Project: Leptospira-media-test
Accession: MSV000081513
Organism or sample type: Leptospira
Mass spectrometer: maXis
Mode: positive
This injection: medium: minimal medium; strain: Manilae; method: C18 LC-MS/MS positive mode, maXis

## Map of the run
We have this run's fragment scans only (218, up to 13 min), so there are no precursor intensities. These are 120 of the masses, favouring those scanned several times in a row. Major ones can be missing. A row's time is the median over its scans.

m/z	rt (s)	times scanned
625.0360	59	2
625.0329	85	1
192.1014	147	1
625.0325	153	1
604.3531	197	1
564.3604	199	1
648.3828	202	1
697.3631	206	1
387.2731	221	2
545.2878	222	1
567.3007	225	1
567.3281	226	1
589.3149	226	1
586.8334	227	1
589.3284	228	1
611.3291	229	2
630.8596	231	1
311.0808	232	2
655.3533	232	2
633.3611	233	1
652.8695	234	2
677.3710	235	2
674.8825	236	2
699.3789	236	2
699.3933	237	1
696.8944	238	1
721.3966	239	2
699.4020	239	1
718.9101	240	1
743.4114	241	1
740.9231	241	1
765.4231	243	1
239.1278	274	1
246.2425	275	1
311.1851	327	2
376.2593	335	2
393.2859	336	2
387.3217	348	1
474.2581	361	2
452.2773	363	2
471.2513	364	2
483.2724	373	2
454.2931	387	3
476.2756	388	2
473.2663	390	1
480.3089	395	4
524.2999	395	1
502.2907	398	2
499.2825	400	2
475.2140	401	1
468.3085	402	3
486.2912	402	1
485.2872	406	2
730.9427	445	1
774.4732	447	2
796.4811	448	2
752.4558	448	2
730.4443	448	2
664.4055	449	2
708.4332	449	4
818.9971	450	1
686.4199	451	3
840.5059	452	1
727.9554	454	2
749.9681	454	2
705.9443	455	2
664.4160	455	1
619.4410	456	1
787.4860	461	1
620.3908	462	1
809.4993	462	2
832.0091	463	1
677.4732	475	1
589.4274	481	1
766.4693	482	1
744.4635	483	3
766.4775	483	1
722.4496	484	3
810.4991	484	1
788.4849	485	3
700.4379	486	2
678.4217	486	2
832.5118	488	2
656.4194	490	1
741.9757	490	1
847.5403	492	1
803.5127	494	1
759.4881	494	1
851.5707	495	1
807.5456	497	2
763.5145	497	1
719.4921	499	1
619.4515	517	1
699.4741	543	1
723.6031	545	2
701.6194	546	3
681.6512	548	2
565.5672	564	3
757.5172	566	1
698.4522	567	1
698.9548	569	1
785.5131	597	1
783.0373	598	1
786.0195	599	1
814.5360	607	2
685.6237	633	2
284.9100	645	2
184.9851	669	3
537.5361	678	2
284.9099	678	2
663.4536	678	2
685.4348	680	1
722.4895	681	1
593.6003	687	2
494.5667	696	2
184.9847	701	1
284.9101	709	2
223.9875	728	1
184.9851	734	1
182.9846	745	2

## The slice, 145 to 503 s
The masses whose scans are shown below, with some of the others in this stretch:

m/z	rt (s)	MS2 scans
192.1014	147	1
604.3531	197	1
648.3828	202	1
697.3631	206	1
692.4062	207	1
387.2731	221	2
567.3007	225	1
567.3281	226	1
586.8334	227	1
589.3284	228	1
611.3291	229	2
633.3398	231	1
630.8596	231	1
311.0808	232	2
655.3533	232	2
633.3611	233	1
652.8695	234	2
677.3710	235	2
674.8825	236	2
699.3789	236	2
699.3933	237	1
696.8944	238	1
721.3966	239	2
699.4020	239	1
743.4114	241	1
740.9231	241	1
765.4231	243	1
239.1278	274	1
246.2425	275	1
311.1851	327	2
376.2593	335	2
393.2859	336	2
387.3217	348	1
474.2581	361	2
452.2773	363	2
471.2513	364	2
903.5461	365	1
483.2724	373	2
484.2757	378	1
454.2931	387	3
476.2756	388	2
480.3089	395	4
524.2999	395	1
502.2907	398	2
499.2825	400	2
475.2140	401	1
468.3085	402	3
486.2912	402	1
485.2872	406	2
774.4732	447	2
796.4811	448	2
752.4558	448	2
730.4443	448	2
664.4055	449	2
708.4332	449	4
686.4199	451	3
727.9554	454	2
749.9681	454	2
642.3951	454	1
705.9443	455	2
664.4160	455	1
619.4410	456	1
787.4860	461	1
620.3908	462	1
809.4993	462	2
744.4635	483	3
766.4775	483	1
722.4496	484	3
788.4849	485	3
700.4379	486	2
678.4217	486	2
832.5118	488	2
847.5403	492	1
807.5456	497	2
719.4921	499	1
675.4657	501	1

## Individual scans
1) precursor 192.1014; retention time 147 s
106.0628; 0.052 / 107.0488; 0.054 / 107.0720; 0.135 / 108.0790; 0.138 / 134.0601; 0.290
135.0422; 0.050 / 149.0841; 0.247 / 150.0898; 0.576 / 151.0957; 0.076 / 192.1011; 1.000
Ion formula probably C11H14NO2+. The call may need more than this one scan.

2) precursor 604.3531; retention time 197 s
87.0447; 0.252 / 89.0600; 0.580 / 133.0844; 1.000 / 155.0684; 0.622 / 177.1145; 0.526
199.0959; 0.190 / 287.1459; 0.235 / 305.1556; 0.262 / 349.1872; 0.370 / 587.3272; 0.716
Ion formula probably C26H54NO14+. A better scan would help confirm this.

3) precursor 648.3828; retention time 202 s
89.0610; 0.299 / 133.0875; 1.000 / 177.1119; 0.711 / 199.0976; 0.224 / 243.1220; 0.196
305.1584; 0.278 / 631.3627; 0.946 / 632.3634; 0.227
Ion formula C28H58NO15+; adduct and structure open. A better scan would help confirm this.
Peaks: 305.1584 = C14H25O7+ | 243.1220 = C12H19O5+ | 199.0976 = C10H15O4+

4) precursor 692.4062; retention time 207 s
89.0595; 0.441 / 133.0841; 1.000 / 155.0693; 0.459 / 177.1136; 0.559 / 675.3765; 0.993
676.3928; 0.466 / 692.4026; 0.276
Ion formula C30H62NO16+; adduct and structure open.
Peaks: 692.4026 = C30H62NO16+ precursor | 675.3765 = C30H59O16+ loss of NH3 | 155.0693 = C8H11O3+ | 89.0595 = C4H9O2+

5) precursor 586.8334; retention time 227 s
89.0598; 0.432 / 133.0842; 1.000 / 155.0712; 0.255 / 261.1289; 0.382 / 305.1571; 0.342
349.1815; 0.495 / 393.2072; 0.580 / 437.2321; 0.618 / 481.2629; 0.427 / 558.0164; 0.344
Fragments with one fitting formula: 155.0712 C8H11O3+, 89.0598 C4H9O2+.

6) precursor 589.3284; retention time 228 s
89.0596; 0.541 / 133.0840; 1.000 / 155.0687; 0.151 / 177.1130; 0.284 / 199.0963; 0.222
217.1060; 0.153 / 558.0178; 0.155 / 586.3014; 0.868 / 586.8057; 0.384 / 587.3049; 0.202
Fragments with one fitting formula: 89.0596 C4H9O2+.

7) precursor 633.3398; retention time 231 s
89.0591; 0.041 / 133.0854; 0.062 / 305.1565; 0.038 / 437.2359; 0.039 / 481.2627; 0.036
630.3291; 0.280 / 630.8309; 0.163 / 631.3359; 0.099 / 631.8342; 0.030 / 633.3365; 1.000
Fragments with one fitting formula: 89.0591 C4H9O2+.

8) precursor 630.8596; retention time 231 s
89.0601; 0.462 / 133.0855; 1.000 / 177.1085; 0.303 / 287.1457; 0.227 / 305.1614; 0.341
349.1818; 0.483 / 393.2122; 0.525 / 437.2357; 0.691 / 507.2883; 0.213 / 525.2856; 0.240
Fragments with one fitting formula: 89.0601 C4H9O2+.

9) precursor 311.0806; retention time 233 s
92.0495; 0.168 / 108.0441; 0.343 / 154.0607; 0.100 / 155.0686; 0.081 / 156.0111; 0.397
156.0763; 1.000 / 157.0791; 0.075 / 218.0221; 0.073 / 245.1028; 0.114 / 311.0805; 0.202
[M+H]+ of C12H14N4O4S, probably Sulfadimethoxine, COc1cc(NS(=O)(=O)c2ccc(N)cc2)nc(OC)n1. Likely class: Benzene and substituted derivatives.
Peaks: 311.0805 = C12H15N4O4S+ precursor | 245.1028 = C12H13N4O2+ loss of H2O2S | 218.0221 = C6H8N3O4S+ from *S(=O)(=O)Nc1cc(OC)nc(OC)n1 | 156.0763 = C6H10N3O2+ from *Nc1cc(OC)nc(OC)n1 | 156.0111 = C6H6NO2S+ from *S(=O)(=O)c1ccc(N)cc1 | 154.0607 = C6H8N3O2+ from *Nc1cc(OC)nc(OC)n1 | 108.0441 = C6H6NO+ | 92.0495 = C6H6N+ from *c1ccc(N)cc1
Structure candidates for C12H14N4O4S [M+H]+, most likely first: Sulfadimethoxine, COc1cc(NS(=O)(=O)c2ccc(N)cc2)nc(OC)n1: 0.79 | sulphamoprine, COc1cc(OC)nc(NS(=O)(=O)c2ccc(N)cc2)n1: 0.09 | Sulfadoxine, COc1ncnc(NS(=O)(=O)c2ccc(N)cc2)c1OC: 0.05 | other: 0.07

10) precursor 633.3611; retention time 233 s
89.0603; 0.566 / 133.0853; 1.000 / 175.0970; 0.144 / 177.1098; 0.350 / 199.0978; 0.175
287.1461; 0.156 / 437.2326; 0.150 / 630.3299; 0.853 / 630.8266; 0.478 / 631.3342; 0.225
Fragments with one fitting formula: 89.0603 C4H9O2+.

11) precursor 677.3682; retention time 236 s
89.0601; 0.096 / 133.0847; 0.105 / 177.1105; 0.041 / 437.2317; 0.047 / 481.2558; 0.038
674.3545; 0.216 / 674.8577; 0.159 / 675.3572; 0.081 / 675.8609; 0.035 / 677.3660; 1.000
Fragments with one fitting formula: 89.0601 C4H9O2+.

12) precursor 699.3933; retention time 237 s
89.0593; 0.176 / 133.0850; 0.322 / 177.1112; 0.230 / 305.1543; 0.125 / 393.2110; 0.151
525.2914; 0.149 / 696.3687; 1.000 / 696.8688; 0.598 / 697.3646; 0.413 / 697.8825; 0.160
Fragments with one fitting formula: 89.0593 C4H9O2+.

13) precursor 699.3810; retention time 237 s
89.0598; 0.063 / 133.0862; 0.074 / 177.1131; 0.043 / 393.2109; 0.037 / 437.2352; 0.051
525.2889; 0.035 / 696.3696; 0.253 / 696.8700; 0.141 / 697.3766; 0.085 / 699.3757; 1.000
Fragments with one fitting formula: 133.0862 C6H13O3+, 89.0598 C4H9O2+.

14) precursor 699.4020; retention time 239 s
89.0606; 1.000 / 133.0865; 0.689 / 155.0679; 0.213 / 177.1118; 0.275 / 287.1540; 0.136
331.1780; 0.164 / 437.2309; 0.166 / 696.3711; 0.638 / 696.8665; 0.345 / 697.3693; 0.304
Fragments with one fitting formula: 133.0865 C6H13O3+, 89.0606 C4H9O2+.

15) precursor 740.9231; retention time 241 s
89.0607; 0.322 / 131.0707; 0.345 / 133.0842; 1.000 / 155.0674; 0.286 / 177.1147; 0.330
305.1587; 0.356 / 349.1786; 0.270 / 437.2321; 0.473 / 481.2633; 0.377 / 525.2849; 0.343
Fragments with one fitting formula: 131.0707 C6H11O3+, 89.0607 C4H9O2+.

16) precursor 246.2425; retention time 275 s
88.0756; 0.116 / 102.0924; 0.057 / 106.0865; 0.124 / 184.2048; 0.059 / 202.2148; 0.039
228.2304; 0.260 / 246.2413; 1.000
Ion formula C14H32NO2+; adduct and structure open. A better scan would help confirm this.

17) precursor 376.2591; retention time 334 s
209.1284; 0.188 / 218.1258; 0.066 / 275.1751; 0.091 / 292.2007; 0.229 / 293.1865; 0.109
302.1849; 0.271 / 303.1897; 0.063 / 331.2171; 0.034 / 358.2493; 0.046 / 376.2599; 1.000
Tentatively CC(C)(C)C(=O)Nc1cc(NC(=O)C(C)(C)C)cc(NC(=O)C(C)(C)C)c1 (C21H33N3O3, [M+H]+). Likely class: Benzene and substituted derivatives.
Peaks: 376.2599 = C21H34N3O3+ precursor | 358.2493 = C21H32N3O2+ loss of H2O | 302.1849 = C17H24N3O2+ loss of C4H10O | 293.1865 = C16H25N2O3+ loss of C5H9N | 292.2007 = C16H26N3O2+ loss of C5H8O | 275.1751 = C16H23N2O2+ | 209.1284 = C11H17N2O2+
Structure candidates for C21H33N3O3 [M+H]+, most likely first: CC(C)(C)C(=O)Nc1cc(NC(=O)C(C)(C)C)cc(NC(=O)C(C)(C)C)c1: 0.70 | other: 0.30

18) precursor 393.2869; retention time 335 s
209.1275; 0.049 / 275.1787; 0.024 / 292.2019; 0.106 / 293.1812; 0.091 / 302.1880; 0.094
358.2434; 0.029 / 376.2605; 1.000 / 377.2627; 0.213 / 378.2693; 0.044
Appears at about the same time as scan 17, and together they fit one molecule, C21H33N3O3, as [M+H]+ there and [M+NH4]+ here. Tentatively CC(C)(C)C(=O)Nc1cc(NC(=O)C(C)(C)C)cc(NC(=O)C(C)(C)C)c1 (C21H33N3O3, [M+NH4]+). Likely class: Benzene and substituted derivatives.
Peaks: 376.2605 = C21H34N3O3+ loss of NH3 | 292.2019 = C16H26N3O2+ | 209.1275 = C11H17N2O2+
Structure candidates for C21H33N3O3 [M+NH4]+, most likely first: CC(C)(C)C(=O)Nc1cc(NC(=O)C(C)(C)C)cc(NC(=O)C(C)(C)C)c1: 0.67 | N-[3,5-bis(2-methylbutanoylamino)phenyl]-2-methylbutanamide, CCC(C)C(=O)Nc1cc(NC(=O)C(C)CC)cc(NC(=O)C(C)CC)c1: 0.05 | other: 0.28

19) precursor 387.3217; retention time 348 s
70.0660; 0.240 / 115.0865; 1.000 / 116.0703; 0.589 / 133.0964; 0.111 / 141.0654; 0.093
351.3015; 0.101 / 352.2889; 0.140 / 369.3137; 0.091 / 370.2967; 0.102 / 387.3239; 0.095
[M+H]+ of C21H42N2O4; a weak lead is 3-hydroxyhexadecanoyl ornithine, CCCCCCCCCCCCCC(O)CC(=O)NC(CCCN)C(=O)O or something close to it. Likely class: Carboxylic acids and derivatives.
Peaks: 387.3239 = C21H43N2O4+ precursor | 370.2967 = C21H40NO4+ loss of NH3 | 351.3015 = C21H39N2O2+ loss of 2 H2O | 141.0654 = C6H9N2O2+ | 133.0964 = C5H13N2O2+ | 116.0703 = C5H10NO2+ | 115.0865 = C5H11N2O+ | 70.0660 = C4H8N+

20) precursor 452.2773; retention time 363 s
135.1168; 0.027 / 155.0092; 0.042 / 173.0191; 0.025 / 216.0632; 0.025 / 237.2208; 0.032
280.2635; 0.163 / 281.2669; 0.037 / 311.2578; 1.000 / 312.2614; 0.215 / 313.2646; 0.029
Level 3: LPE 16:1 | C21H42NO7P | [M+H]+.
Peaks: 311.2578 = C19H35O3+ | 280.2635 = C18H34NO+

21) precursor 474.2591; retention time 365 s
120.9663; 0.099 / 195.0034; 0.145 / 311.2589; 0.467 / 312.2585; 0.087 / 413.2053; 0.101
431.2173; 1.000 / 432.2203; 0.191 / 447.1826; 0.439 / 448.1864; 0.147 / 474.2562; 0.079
Appears at about the same time as scan 20, and together they fit one molecule, C21H42NO7P, as [M+H]+ there and [M+Na]+ here. Tentatively the lipid LPE 16:1 (C21H42NO7P, [M+Na]+).
Peaks: 474.2562 = C21H42NNaO7P+ precursor | 431.2173 = C19H37NaO7P+ loss of C2H5N | 413.2053 = C19H35NaO6P+ loss of C2H7NO | 311.2589 = C19H35O3+ | 195.0034 = C3H9NaO6P+

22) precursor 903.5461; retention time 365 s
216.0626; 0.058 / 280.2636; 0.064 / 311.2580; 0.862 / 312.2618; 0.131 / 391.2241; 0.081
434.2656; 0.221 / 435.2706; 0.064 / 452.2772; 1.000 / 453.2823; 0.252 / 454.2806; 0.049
Comes out with scan 20, and the two masses fit one molecule, C21H42NO7P, as [M+H]+ there and [2M+H]+ here. The ion is then C42H85N2O14P2+.
Peaks: 434.2656 = C21H41NO6P+ | 311.2580 = C19H35O3+ | 280.2636 = C18H34NO+ | 216.0626 = C5H15NO6P+

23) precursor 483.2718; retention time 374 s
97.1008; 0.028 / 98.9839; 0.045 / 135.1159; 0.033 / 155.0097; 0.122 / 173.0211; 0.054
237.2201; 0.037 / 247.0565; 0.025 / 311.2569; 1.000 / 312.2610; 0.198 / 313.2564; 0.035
Tentatively the lipid LPG 16:1 (C22H43O9P, [M+H]+).
Peaks: 311.2569 = C19H35O3+ | 173.0211 = C3H10O6P+ | 155.0097 = C3H8O5P+ | 98.9839 = H4O4P+

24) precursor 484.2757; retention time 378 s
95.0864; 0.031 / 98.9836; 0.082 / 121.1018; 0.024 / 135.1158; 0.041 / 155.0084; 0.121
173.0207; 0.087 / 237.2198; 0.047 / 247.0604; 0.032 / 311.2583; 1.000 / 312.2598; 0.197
Tentatively the lipid LPG 16:1 (C22H43O9P, [M+H]+). What was isolated is the M+1 isotope of that ion.

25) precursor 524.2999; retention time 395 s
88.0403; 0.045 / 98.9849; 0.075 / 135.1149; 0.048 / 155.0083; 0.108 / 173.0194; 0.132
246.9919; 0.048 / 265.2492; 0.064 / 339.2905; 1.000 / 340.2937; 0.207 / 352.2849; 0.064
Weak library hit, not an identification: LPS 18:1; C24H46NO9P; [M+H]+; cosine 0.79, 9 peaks.

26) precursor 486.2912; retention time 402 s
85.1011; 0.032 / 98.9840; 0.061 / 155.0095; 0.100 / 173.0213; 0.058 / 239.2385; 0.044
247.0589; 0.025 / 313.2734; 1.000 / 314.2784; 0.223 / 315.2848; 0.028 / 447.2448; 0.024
Tentatively the lipid LPG 16:0 (C22H45O9P, [M+H]+). What was isolated is the M+1 isotope of that ion.

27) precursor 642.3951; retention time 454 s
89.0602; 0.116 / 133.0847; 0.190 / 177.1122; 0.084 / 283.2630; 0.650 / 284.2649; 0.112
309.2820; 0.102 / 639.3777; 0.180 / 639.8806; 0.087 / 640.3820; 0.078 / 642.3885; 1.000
Fragments with one fitting formula: 89.0602 C4H9O2+.

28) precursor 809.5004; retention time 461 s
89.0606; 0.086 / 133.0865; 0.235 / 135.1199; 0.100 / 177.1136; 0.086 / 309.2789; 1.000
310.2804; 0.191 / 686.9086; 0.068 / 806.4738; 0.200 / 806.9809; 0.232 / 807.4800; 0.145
Fragments with one fitting formula: 133.0865 C6H13O3+, 89.0606 C4H9O2+.

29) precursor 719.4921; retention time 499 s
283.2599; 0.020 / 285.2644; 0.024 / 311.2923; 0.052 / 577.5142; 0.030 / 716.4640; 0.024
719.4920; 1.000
[M+Na]+ of C36H72O12; a weak lead is CCCCCCCCCCCCCCCC(=O)OCCOCCOCCOCCOCCOCCOCCOCCOCCOCCO or something close to it. Likely class: Fatty Acyls. This ion alone may not settle the call.
Peaks: 719.4920 = C36H72NaO12+ precursor | 311.2923 = C20H39O2+

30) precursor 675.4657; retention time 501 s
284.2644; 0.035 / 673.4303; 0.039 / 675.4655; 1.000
Ion formula C34H68NaO11+; adduct and structure open. This ion alone may not settle the call.

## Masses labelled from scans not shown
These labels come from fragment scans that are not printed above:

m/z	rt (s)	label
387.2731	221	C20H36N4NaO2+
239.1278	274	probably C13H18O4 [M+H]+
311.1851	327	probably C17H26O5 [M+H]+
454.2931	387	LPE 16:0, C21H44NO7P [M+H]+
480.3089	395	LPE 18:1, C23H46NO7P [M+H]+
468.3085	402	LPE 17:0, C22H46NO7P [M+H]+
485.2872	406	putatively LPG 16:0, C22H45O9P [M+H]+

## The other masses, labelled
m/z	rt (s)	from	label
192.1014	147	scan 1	tentatively C11H14NO2+
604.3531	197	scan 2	tentatively C26H54NO14+
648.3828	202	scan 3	probably C28H58NO15+
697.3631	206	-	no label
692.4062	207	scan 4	C30H62NO16+
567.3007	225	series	likely an ethoxylated polymer, one of a series with steps of C2H4O
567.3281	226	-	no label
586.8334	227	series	likely an ethoxylated polymer, one of a series with steps of C2H4O
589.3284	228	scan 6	no label
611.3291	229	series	likely an ethoxylated polymer, one of a series with steps of C2H4O
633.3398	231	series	likely an ethoxylated polymer, one of a series with steps of C2H4O
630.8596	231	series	likely an ethoxylated polymer, one of a series with steps of C2H4O
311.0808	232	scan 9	likely Sulfadimethoxine, C12H14N4O4S [M+H]+, often an added standard
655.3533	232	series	likely an ethoxylated polymer, one of a series with steps of C2H4O
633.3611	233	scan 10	no label
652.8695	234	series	likely an ethoxylated polymer, one of a series with steps of C2H4O
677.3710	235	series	likely an ethoxylated polymer, one of a series with steps of C2H4O
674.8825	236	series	likely an ethoxylated polymer, one of a series with steps of C2H4O
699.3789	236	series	likely an ethoxylated polymer, one of a series with steps of C2H4O
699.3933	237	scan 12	no label
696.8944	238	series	likely an ethoxylated polymer, one of a series with steps of C2H4O
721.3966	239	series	likely an ethoxylated polymer, one of a series with steps of C2H4O
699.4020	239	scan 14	no label
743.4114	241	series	likely an ethoxylated polymer, one of a series with steps of C2H4O
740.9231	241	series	likely an ethoxylated polymer, one of a series with steps of C2H4O
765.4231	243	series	likely an ethoxylated polymer, one of a series with steps of C2H4O
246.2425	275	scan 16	probably C14H32NO2+
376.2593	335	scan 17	tentatively CC(C)(C)C(=O)Nc1cc(NC(=O)C(C)(C)C)cc(NC(=O)C(C)(C)C)c1, C21H33N3O3 [M+H]+, usually a lab contaminant
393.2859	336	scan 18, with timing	probably [M+NH4]+ of the molecule that gives 376.2593 (C21H33N3O3), usually a lab contaminant
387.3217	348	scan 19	tentatively 3-hydroxyhexadecanoyl ornithine or an isomer, C21H42N2O4 [M+H]+
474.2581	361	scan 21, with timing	probably [M+Na]+ of the molecule that gives 452.2773 (LPE 16:1)
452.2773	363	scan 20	LPE 16:1, C21H42NO7P [M+H]+
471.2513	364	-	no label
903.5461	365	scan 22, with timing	probably [2M+H]+ of the molecule that gives 452.2773 (LPE 16:1)
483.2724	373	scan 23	tentatively LPG 16:1, C22H43O9P [M+H]+
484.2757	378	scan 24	perhaps an isotope peak of C22H44O9P+
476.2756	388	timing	probably [M+Na]+ of the molecule that gives 454.2931 (LPE 16:0)
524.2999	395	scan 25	no label
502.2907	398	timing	probably [M+Na]+ of the molecule that gives 480.3089 (LPE 18:1)
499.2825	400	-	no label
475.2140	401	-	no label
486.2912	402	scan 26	perhaps an isotope peak of C22H46O9P+
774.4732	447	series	likely an ethoxylated polymer, one of a series with steps of C2H4O
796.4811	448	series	likely an ethoxylated polymer, one of a series with steps of C2H4O
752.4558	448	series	likely an ethoxylated polymer, one of a series with steps of C2H4O
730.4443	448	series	likely an ethoxylated polymer, one of a series with steps of C2H4O
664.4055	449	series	likely an ethoxylated polymer, one of a series with steps of C2H4O
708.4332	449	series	likely an ethoxylated polymer, one of a series with steps of C2H4O
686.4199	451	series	likely an ethoxylated polymer, one of a series with steps of C2H4O
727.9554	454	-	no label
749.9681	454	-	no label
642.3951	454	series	likely an ethoxylated polymer, one of a series with steps of C2H4O
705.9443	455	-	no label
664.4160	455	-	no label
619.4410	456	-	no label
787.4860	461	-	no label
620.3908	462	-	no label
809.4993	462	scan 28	no label
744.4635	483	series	likely an ethoxylated polymer, one of a series with steps of C2H4O
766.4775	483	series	likely an ethoxylated polymer, one of a series with steps of C2H4O
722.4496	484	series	likely an ethoxylated polymer, one of a series with steps of C2H4O
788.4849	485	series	likely an ethoxylated polymer, one of a series with steps of C2H4O
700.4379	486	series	likely an ethoxylated polymer, one of a series with steps of C2H4O
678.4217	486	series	likely an ethoxylated polymer, one of a series with steps of C2H4O
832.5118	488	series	likely an ethoxylated polymer, one of a series with steps of C2H4O
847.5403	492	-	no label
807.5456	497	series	likely an ethoxylated polymer, one of a series with steps of C2H4O
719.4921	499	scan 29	tentatively CCCCCCCCCCCCCCCC(=O)OCCOCCOCCOCCOCCOCCOCCOCCOCCOCCO or an isomer, C36H72O12 [M+Na]+, usually a lab contaminant
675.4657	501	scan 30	probably C34H68NaO11+, in a PEG-type series, so probably a contaminant

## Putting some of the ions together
- At 335 s, 2 masses probably come from one molecule, tentatively CC(C)(C)C(=O)Nc1cc(NC(=O)C(C)(C)C)cc(NC(=O)C(C)(C)C)c1 (C21H33N3O3), usually a lab contaminant: 376.2593 [M+H]+ and 393.2859 [M+NH4]+.
- At 363 s, 3 masses probably come from one molecule, LPE 16:1 (C21H42NO7P): 452.2773 [M+H]+, 474.2581 [M+Na]+ and 903.5461 [2M+H]+.
- At 387 s, 2 masses probably come from one molecule, LPE 16:0 (C21H44NO7P): 454.2931 [M+H]+ and 476.2756 [M+Na]+.
- At 395 s, 2 masses probably come from one molecule, LPE 18:1 (C23H46NO7P): 480.3089 [M+H]+ and 502.2907 [M+Na]+.